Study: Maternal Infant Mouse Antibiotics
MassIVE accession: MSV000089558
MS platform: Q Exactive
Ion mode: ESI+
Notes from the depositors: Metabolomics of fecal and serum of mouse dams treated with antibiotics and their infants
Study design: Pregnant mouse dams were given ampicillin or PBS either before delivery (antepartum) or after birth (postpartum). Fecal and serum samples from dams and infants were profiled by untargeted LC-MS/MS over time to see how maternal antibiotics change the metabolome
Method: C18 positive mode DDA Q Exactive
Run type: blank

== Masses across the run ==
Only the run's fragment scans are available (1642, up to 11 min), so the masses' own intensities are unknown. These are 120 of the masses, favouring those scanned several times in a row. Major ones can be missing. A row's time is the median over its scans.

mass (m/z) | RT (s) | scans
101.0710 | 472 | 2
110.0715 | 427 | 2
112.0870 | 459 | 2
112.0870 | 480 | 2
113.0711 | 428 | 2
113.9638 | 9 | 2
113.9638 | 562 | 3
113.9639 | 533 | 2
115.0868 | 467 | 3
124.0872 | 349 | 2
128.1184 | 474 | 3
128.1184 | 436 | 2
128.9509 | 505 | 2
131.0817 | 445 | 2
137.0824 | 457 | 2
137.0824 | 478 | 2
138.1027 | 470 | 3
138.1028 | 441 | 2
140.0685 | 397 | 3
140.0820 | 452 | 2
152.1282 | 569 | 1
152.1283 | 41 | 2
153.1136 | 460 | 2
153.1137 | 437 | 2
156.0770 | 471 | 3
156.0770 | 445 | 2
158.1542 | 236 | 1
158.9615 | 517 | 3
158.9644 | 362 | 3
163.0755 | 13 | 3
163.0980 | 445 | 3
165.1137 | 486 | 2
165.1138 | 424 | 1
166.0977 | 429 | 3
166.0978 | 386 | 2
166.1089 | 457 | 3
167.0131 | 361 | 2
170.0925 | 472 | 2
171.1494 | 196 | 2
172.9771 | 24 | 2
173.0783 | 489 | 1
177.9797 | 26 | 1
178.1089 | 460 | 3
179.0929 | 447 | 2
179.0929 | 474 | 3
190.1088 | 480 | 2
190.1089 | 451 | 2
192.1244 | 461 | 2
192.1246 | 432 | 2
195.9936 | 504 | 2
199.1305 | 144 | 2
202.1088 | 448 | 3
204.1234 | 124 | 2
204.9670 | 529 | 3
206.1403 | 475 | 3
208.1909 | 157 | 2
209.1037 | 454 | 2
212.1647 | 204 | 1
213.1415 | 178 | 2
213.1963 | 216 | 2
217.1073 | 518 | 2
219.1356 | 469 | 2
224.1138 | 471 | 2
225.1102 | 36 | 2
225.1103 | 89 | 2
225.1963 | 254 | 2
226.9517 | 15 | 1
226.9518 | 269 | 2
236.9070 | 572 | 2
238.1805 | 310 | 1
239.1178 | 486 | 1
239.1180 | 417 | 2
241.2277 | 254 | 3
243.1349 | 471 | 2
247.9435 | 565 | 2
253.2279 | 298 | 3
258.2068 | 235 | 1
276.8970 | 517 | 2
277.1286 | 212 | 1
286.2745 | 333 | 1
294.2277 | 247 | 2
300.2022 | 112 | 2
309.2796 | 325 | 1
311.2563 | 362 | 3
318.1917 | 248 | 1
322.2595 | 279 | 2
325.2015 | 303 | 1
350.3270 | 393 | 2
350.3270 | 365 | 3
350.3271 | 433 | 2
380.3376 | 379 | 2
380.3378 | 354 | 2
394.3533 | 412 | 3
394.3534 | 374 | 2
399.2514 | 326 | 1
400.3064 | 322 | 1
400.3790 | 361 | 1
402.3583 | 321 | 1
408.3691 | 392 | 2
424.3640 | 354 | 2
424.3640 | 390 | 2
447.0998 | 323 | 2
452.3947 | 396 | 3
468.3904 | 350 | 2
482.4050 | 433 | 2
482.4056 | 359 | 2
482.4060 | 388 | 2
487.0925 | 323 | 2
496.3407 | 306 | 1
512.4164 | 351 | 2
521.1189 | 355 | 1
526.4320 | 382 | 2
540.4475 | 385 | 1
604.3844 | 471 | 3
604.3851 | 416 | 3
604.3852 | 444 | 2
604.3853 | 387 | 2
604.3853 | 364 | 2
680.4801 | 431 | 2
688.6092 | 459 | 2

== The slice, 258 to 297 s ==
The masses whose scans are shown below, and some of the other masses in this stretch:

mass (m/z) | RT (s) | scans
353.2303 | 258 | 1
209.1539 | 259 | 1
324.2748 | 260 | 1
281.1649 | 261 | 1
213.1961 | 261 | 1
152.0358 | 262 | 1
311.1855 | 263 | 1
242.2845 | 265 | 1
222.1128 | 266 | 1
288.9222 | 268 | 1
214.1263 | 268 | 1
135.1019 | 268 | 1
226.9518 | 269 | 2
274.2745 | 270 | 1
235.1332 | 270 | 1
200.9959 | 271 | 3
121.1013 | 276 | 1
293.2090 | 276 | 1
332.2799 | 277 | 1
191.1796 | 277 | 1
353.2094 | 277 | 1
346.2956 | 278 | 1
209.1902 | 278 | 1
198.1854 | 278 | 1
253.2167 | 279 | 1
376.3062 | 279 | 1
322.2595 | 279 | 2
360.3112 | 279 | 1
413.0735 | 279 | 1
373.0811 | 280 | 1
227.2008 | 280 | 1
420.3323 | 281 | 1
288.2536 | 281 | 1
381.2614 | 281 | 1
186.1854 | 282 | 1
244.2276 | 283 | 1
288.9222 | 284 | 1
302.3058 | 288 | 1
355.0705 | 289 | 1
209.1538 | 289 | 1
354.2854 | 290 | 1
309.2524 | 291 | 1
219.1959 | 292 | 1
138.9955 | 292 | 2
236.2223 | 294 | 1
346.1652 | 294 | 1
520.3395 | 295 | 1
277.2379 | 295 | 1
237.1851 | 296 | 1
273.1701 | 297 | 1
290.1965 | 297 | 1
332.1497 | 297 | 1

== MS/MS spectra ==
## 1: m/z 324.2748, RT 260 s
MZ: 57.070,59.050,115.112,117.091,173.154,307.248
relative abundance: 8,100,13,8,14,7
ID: Likely formula C16H34O5 ([M+NH4]+, ion C16H38NO5+). (p = 0.98) Class: Organooxygen compounds.

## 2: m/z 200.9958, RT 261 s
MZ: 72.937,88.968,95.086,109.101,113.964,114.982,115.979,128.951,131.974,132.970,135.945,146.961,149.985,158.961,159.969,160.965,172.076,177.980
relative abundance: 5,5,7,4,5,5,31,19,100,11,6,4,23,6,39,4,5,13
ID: Likely inorganic or metal-containing ion. (p = 0.80)

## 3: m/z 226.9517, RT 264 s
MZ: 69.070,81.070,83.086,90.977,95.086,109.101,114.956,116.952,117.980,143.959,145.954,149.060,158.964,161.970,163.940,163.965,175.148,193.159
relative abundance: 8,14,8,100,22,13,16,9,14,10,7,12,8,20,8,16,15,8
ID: Likely salt cluster ion. (p = 0.80)

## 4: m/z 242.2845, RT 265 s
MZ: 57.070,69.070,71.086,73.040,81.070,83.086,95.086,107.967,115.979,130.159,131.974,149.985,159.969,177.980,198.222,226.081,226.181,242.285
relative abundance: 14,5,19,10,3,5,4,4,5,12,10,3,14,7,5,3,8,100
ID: Composition C16H36N+; not identified further.

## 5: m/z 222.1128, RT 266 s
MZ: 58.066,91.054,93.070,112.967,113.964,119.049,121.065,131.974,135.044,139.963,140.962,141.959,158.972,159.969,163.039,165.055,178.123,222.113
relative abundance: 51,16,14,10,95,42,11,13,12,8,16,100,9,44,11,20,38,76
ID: Losses from the precursor: CO2 to 178.123, C3H9N to 163.039, C5H7NO3 to 93.070. Ion formula probably C12H16NO3+.

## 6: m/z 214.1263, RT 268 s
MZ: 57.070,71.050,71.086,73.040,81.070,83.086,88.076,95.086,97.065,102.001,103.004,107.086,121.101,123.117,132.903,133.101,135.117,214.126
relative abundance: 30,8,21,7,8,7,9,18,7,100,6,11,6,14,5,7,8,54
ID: Peaks explained: 102.001 C3H4NOS+, 95.086 C7H11+, 71.086 C5H11+, 57.070 C4H9+. Tentatively Octhilinone, CCCCCCCCn1sccc1=O (C11H19NOS, [M+H]+). (p = 0.59).
Chance of each structure for C11H19NOS [M+H]+:
- Octhilinone, CCCCCCCCn1sccc1=O, p=59%
- CCCCCCCCOC(=S)CC#N (in silico), p=7%
- S-octyl 2-cyanoethanethioate, CCCCCCCCSC(=O)CC#N, p=3%
- other, p=31%

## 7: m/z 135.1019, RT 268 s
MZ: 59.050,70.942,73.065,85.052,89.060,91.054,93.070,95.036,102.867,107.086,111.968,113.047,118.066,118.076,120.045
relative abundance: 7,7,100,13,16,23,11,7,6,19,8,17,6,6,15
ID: Losses from the precursor: C2H6O to 89.060. Tentatively 2-(2-Ethoxyethoxy)ethanol, CCOCCOCCO (C6H14O3, [M+H]+). (p = 0.69). Class: Organooxygen compounds.
Chance of each structure for C6H14O3 [M+H]+:
- 2-(2-Ethoxyethoxy)ethanol, CCOCCOCCO, p=69%
- other, p=31%

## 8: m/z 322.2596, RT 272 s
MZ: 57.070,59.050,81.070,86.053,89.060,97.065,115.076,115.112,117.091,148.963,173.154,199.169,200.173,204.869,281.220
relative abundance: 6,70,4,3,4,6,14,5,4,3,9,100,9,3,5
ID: Fragment formulas: 173.154 C10H21O2+, 115.076 C6H11O2+, 59.050 C3H7O+. Likely formula C16H32O5 ([M+NH4]+, ion C16H36NO5+). Some main peaks are unassigned, so the spectrum may be mixed.

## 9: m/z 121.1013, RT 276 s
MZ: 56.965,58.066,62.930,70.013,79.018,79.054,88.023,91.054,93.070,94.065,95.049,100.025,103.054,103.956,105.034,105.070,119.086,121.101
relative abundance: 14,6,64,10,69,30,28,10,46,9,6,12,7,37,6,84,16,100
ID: Losses from the precursor: C2H4 to 93.070, C3H6 to 79.054. Fragment formulas: 105.070 C8H9+, 93.070 C7H9+. Composition C9H13+; not identified further.

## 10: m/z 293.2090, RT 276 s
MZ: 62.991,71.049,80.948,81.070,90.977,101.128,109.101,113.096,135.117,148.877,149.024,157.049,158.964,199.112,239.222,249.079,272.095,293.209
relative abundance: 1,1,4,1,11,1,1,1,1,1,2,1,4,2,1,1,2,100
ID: Composition C16H30NaO3+; not identified further. This ion alone may not settle the call.

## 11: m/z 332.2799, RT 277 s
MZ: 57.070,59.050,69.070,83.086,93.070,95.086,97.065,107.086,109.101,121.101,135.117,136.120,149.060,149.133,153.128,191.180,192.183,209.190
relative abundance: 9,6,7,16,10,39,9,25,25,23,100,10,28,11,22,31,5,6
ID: Fragments: 153.128 C10H17O+, 135.117 C10H15+, 121.101 C9H13+, 109.101 C8H13+, 107.086 C8H11+, 95.086 C7H11+. Likely formula C18H34O4 ([M+NH4]+, ion C18H38NO4+). (p = 0.88).
Chance of each structure for C18H34O4 [M+NH4]+:
- CC(C)CC(C)(C#CC(C)(CC(C)C)OCCO)OCCO, p=29%
- other, p=71%

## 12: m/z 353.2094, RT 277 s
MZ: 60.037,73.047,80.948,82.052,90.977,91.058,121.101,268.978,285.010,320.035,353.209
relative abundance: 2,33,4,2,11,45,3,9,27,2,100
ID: Comes out with scan 11, and the two masses fit one molecule, C18H34O4, as [M+NH4]+ there and [M+K]+ here. From this scan alone: Likely siloxane background ion. (p = 0.95)

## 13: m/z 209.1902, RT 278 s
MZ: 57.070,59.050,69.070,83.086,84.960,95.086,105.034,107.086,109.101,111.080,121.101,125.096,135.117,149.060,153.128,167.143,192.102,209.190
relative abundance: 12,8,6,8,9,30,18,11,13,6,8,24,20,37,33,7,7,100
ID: Losses from the precursor: C3H6 to 167.143, C4H8 to 153.128. Composition C14H25O+; not identified further. (p = 1.00)

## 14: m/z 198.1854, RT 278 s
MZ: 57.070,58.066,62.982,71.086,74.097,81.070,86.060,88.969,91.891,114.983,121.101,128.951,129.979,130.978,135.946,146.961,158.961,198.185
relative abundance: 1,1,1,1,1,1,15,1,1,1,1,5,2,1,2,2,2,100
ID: Peaks explained: 86.060 C4H8NO+, 57.070 C4H9+. Likely formula C12H23NO ([M+H]+, ion C12H24NO+). (p = 0.87)

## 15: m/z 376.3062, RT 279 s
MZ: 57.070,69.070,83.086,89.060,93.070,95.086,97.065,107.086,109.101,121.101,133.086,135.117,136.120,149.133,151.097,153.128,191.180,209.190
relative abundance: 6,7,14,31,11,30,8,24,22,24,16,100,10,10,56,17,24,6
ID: Fragments: 191.180 C14H23+, 151.097 C6H15O4+, 135.117 C10H15+, 121.101 C9H13+, 107.086 C8H11+, 95.086 C7H11+. Likely formula C20H38O5 ([M+NH4]+, ion C20H42NO5+). (p = 0.89)

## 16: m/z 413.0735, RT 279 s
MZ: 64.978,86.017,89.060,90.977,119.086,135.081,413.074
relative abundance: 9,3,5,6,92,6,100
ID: Small ions: 135.081 C9H11O+, 119.086 C9H11+, 89.060 C4H9O2+. Ranked ion formulas (unconfirmed): C18H13N4O8+, score 0.13; C17H17O12+, score 0.13. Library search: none.

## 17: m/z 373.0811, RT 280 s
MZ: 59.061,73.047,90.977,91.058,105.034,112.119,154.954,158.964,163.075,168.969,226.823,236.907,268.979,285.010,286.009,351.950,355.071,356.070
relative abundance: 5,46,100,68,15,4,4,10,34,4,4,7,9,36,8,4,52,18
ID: Likely siloxane background ion. This scan alone may not settle the call. (p = 0.93)

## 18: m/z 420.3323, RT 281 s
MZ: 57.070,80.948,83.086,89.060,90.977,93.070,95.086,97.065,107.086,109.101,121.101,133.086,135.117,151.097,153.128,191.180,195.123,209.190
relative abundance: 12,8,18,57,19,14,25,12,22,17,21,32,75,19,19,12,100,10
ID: Likely formula C22H42O6 ([M+NH4]+, ion C22H46NO6+). This scan alone may not settle the call. (p = 0.83)

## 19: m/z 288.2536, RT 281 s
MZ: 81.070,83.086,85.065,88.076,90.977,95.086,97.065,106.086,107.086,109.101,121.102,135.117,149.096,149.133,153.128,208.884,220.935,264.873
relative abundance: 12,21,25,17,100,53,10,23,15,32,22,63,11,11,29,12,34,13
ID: Ion formula probably C16H34NO3+. (p = 0.60)

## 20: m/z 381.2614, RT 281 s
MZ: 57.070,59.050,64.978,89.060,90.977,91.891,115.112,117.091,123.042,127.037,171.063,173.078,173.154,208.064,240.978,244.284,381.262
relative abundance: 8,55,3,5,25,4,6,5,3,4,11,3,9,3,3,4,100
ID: Elutes with scan 15, and the two masses fit one molecule, C20H38O5, as [M+NH4]+ there and [M+Na]+ here. The ion is then C20H38NaO5+.

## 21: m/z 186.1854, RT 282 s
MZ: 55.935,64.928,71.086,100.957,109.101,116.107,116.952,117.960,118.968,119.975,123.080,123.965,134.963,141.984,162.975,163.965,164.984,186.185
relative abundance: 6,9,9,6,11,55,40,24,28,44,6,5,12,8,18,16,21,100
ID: Likely formula C11H23NO ([M+H]+, ion C11H24NO+). Some main peaks are unassigned, so the spectrum may be mixed.

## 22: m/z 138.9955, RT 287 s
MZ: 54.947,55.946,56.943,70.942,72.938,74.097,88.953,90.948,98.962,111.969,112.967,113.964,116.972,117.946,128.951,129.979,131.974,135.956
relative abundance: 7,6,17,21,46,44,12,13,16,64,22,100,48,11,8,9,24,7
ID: Likely inorganic or metal-containing ion. (p = 0.80)

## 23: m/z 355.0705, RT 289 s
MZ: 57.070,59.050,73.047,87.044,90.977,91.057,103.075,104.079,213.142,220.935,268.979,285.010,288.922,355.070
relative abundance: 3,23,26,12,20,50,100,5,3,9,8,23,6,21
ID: Small ions: 103.075 C5H11O2+, 87.044 C4H7O2+, 59.050 C3H7O+. No confident formula. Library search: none.

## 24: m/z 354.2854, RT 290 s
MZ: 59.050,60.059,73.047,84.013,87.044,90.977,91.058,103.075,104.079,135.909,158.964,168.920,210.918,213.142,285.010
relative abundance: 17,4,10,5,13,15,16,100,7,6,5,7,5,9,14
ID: Ion formula probably C17H40NO6+. The call may need more than this one scan. (p = 0.55).
Chance of each structure for C17H36O6 [M+NH4]+:
- CCCCOCCOCCOCOCCOCCOCCCC, p=18%
- other, p=82%

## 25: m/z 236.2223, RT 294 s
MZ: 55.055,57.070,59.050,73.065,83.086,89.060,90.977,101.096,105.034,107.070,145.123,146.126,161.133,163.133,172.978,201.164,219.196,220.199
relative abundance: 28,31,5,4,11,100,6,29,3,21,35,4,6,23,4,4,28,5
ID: Losses from the precursor: NH3 to 219.196. Assigned product ions: 101.096 C6H13O+, 57.070 C4H9+. [M+NH4]+ of C12H26O3, probably 1-[2-(2-butoxyethoxy)ethoxy]butane, CCCCOCCOCCOCCCC. (p = 0.75). Class: Organooxygen compounds.
Chance of each structure for C12H26O3 [M+NH4]+:
- 1-[2-(2-butoxyethoxy)ethoxy]butane, CCCCOCCOCCOCCCC, p=75%
- other, p=25%

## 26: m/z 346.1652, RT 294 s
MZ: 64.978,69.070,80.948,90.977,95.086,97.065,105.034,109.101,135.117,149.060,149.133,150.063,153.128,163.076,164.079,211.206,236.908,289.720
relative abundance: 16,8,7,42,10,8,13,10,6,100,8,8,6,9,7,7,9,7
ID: Peaks explained: 149.060 C9H9O2+, 109.101 C8H13+, 105.034 C7H5O+, 95.086 C7H11+. Likely formula C19H20O5 ([M+NH4]+, ion C19H24NO5+). (p = 0.89).
Chance of each structure for C19H20O5 [M+NH4]+:
- 3-(2-benzoyloxyethoxy)propyl benzoate, O=C(OCCCOCCOC(=O)c1ccccc1)c1ccccc1, p=16%
- 2-(2-benzoyloxypropoxy)ethyl benzoate, CC(COCCOC(=O)c1ccccc1)OC(=O)c1ccccc1, p=8%
- other, p=76%

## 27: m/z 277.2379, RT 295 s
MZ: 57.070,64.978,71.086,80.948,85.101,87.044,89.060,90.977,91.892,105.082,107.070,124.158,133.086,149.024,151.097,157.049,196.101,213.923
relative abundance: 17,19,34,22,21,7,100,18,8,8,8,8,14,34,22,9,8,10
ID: Assigned ions: 151.097 C6H15O4+, 85.101 C6H13+, 71.086 C5H11+. Tentatively 2-[2-(2-nonoxyethoxy)ethoxy]ethanol, CCCCCCCCCOCCOCCOCCO (C15H32O4, [M+H]+). (p = 0.67). Class: Organooxygen compounds.
Chance of each structure for C15H32O4 [M+H]+:
- 2-[2-(2-nonoxyethoxy)ethoxy]ethanol, CCCCCCCCCOCCOCCOCCO, p=67%
- other, p=33%

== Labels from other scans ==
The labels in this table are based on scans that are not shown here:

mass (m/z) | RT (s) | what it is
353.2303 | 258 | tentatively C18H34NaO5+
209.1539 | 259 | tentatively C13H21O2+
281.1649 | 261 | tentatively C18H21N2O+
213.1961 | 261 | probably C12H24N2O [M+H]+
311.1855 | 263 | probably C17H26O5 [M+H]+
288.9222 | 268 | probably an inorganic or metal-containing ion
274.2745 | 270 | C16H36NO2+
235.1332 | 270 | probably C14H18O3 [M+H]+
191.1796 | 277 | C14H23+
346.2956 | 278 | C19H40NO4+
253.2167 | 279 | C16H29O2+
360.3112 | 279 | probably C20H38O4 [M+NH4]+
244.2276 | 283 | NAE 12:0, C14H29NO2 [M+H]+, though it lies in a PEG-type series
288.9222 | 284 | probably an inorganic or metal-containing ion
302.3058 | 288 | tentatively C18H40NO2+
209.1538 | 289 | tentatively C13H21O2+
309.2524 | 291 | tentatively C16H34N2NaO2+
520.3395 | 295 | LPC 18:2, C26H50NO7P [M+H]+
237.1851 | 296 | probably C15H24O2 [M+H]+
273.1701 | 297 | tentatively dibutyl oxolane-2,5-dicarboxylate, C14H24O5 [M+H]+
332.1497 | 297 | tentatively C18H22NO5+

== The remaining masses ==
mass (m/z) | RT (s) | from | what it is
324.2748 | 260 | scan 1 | probably C16H34O5 [M+NH4]+
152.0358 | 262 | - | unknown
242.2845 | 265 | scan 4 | probably C16H36N+
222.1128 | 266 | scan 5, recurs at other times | tentatively C12H16NO3+ (perhaps background, or a peak's tail)
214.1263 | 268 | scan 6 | tentatively Octhilinone, C11H19NOS [M+H]+, usually a lab contaminant
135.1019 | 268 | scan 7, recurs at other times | tentatively 2-(2-Ethoxyethoxy)ethanol, C6H14O3 [M+H]+, usually a lab contaminant (perhaps background, or a peak's tail)
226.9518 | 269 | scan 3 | probably a salt cluster ion
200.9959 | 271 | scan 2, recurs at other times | probably an inorganic or metal-containing ion (perhaps background, or a peak's tail)
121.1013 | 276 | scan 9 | probably C9H13+
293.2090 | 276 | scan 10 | probably C16H30NaO3+
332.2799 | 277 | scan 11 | probably C18H34O4 [M+NH4]+, in a PEG-type series, so probably a contaminant
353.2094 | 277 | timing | probably [M+K]+ of the molecule that gives 332.2799 (C18H34O4), in a PEG-type series, so probably a contaminant
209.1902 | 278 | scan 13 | C14H25O+
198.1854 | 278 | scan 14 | probably C12H23NO [M+H]+
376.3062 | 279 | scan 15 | probably C20H38O5 [M+NH4]+, in a PEG-type series, so probably a contaminant
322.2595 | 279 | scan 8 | probably C16H32O5 [M+NH4]+ (the spectrum may be mixed)
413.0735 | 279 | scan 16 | unknown
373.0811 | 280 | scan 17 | probably a siloxane background ion
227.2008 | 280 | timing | probably [M+H-NH3]+ of the molecule that gives 244.2276 (NAE 12:0), though it lies in a PEG-type series
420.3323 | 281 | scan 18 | probably C22H42O6 [M+NH4]+, in a PEG-type series, so probably a contaminant
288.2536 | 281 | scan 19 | tentatively C16H34NO3+, in a PEG-type series, so probably a contaminant
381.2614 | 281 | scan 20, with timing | probably [M+Na]+ of the molecule that gives 376.3062 (C20H38O5), in a PEG-type series, so probably a contaminant
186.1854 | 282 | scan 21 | probably C11H23NO [M+H]+ (the spectrum may be mixed)
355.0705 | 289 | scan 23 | unknown
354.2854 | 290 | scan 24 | tentatively C17H40NO6+
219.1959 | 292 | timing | probably [M+H]+ of the molecule that gives 236.2223 (likely 1-[2-(2-butoxyethoxy)ethoxy]butane), usually a lab contaminant
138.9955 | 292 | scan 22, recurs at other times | probably an inorganic or metal-containing ion (perhaps background, or a peak's tail)
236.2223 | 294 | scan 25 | likely 1-[2-(2-butoxyethoxy)ethoxy]butane, C12H26O3 [M+NH4]+, usually a lab contaminant
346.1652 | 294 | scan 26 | probably C19H20O5 [M+NH4]+
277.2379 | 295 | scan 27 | tentatively 2-[2-(2-nonoxyethoxy)ethoxy]ethanol, C15H32O4 [M+H]+, usually a lab contaminant
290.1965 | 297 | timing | probably [M+NH4]+ of the molecule that gives 273.1701 (tentatively dibutyl oxolane-2,5-dicarboxylate)

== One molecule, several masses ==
- At 277 s, 2 masses probably come from one molecule, C18H34O4, in a PEG-type series, so probably a contaminant: 332.2799 [M+NH4]+ and 353.2094 [M+K]+.
- At 279 s, 2 masses probably come from one molecule, C20H38O5, in a PEG-type series, so probably a contaminant: 376.3062 [M+NH4]+ and 381.2614 [M+Na]+.
- At 283 s, 2 masses probably come from one molecule, NAE 12:0 (C14H29NO2), though it lies in a PEG-type series: 244.2276 [M+H]+ and 227.2008 [M+H-NH3]+.
- At 294 s, 2 masses probably come from one molecule, likely 1-[2-(2-butoxyethoxy)ethoxy]butane (C12H26O3), usually a lab contaminant: 236.2223 [M+NH4]+ and 219.1959 [M+H]+.
- At 297 s, 2 masses probably come from one molecule, tentatively dibutyl oxolane-2,5-dicarboxylate (C14H24O5): 273.1701 [M+H]+ and 290.1965 [M+NH4]+.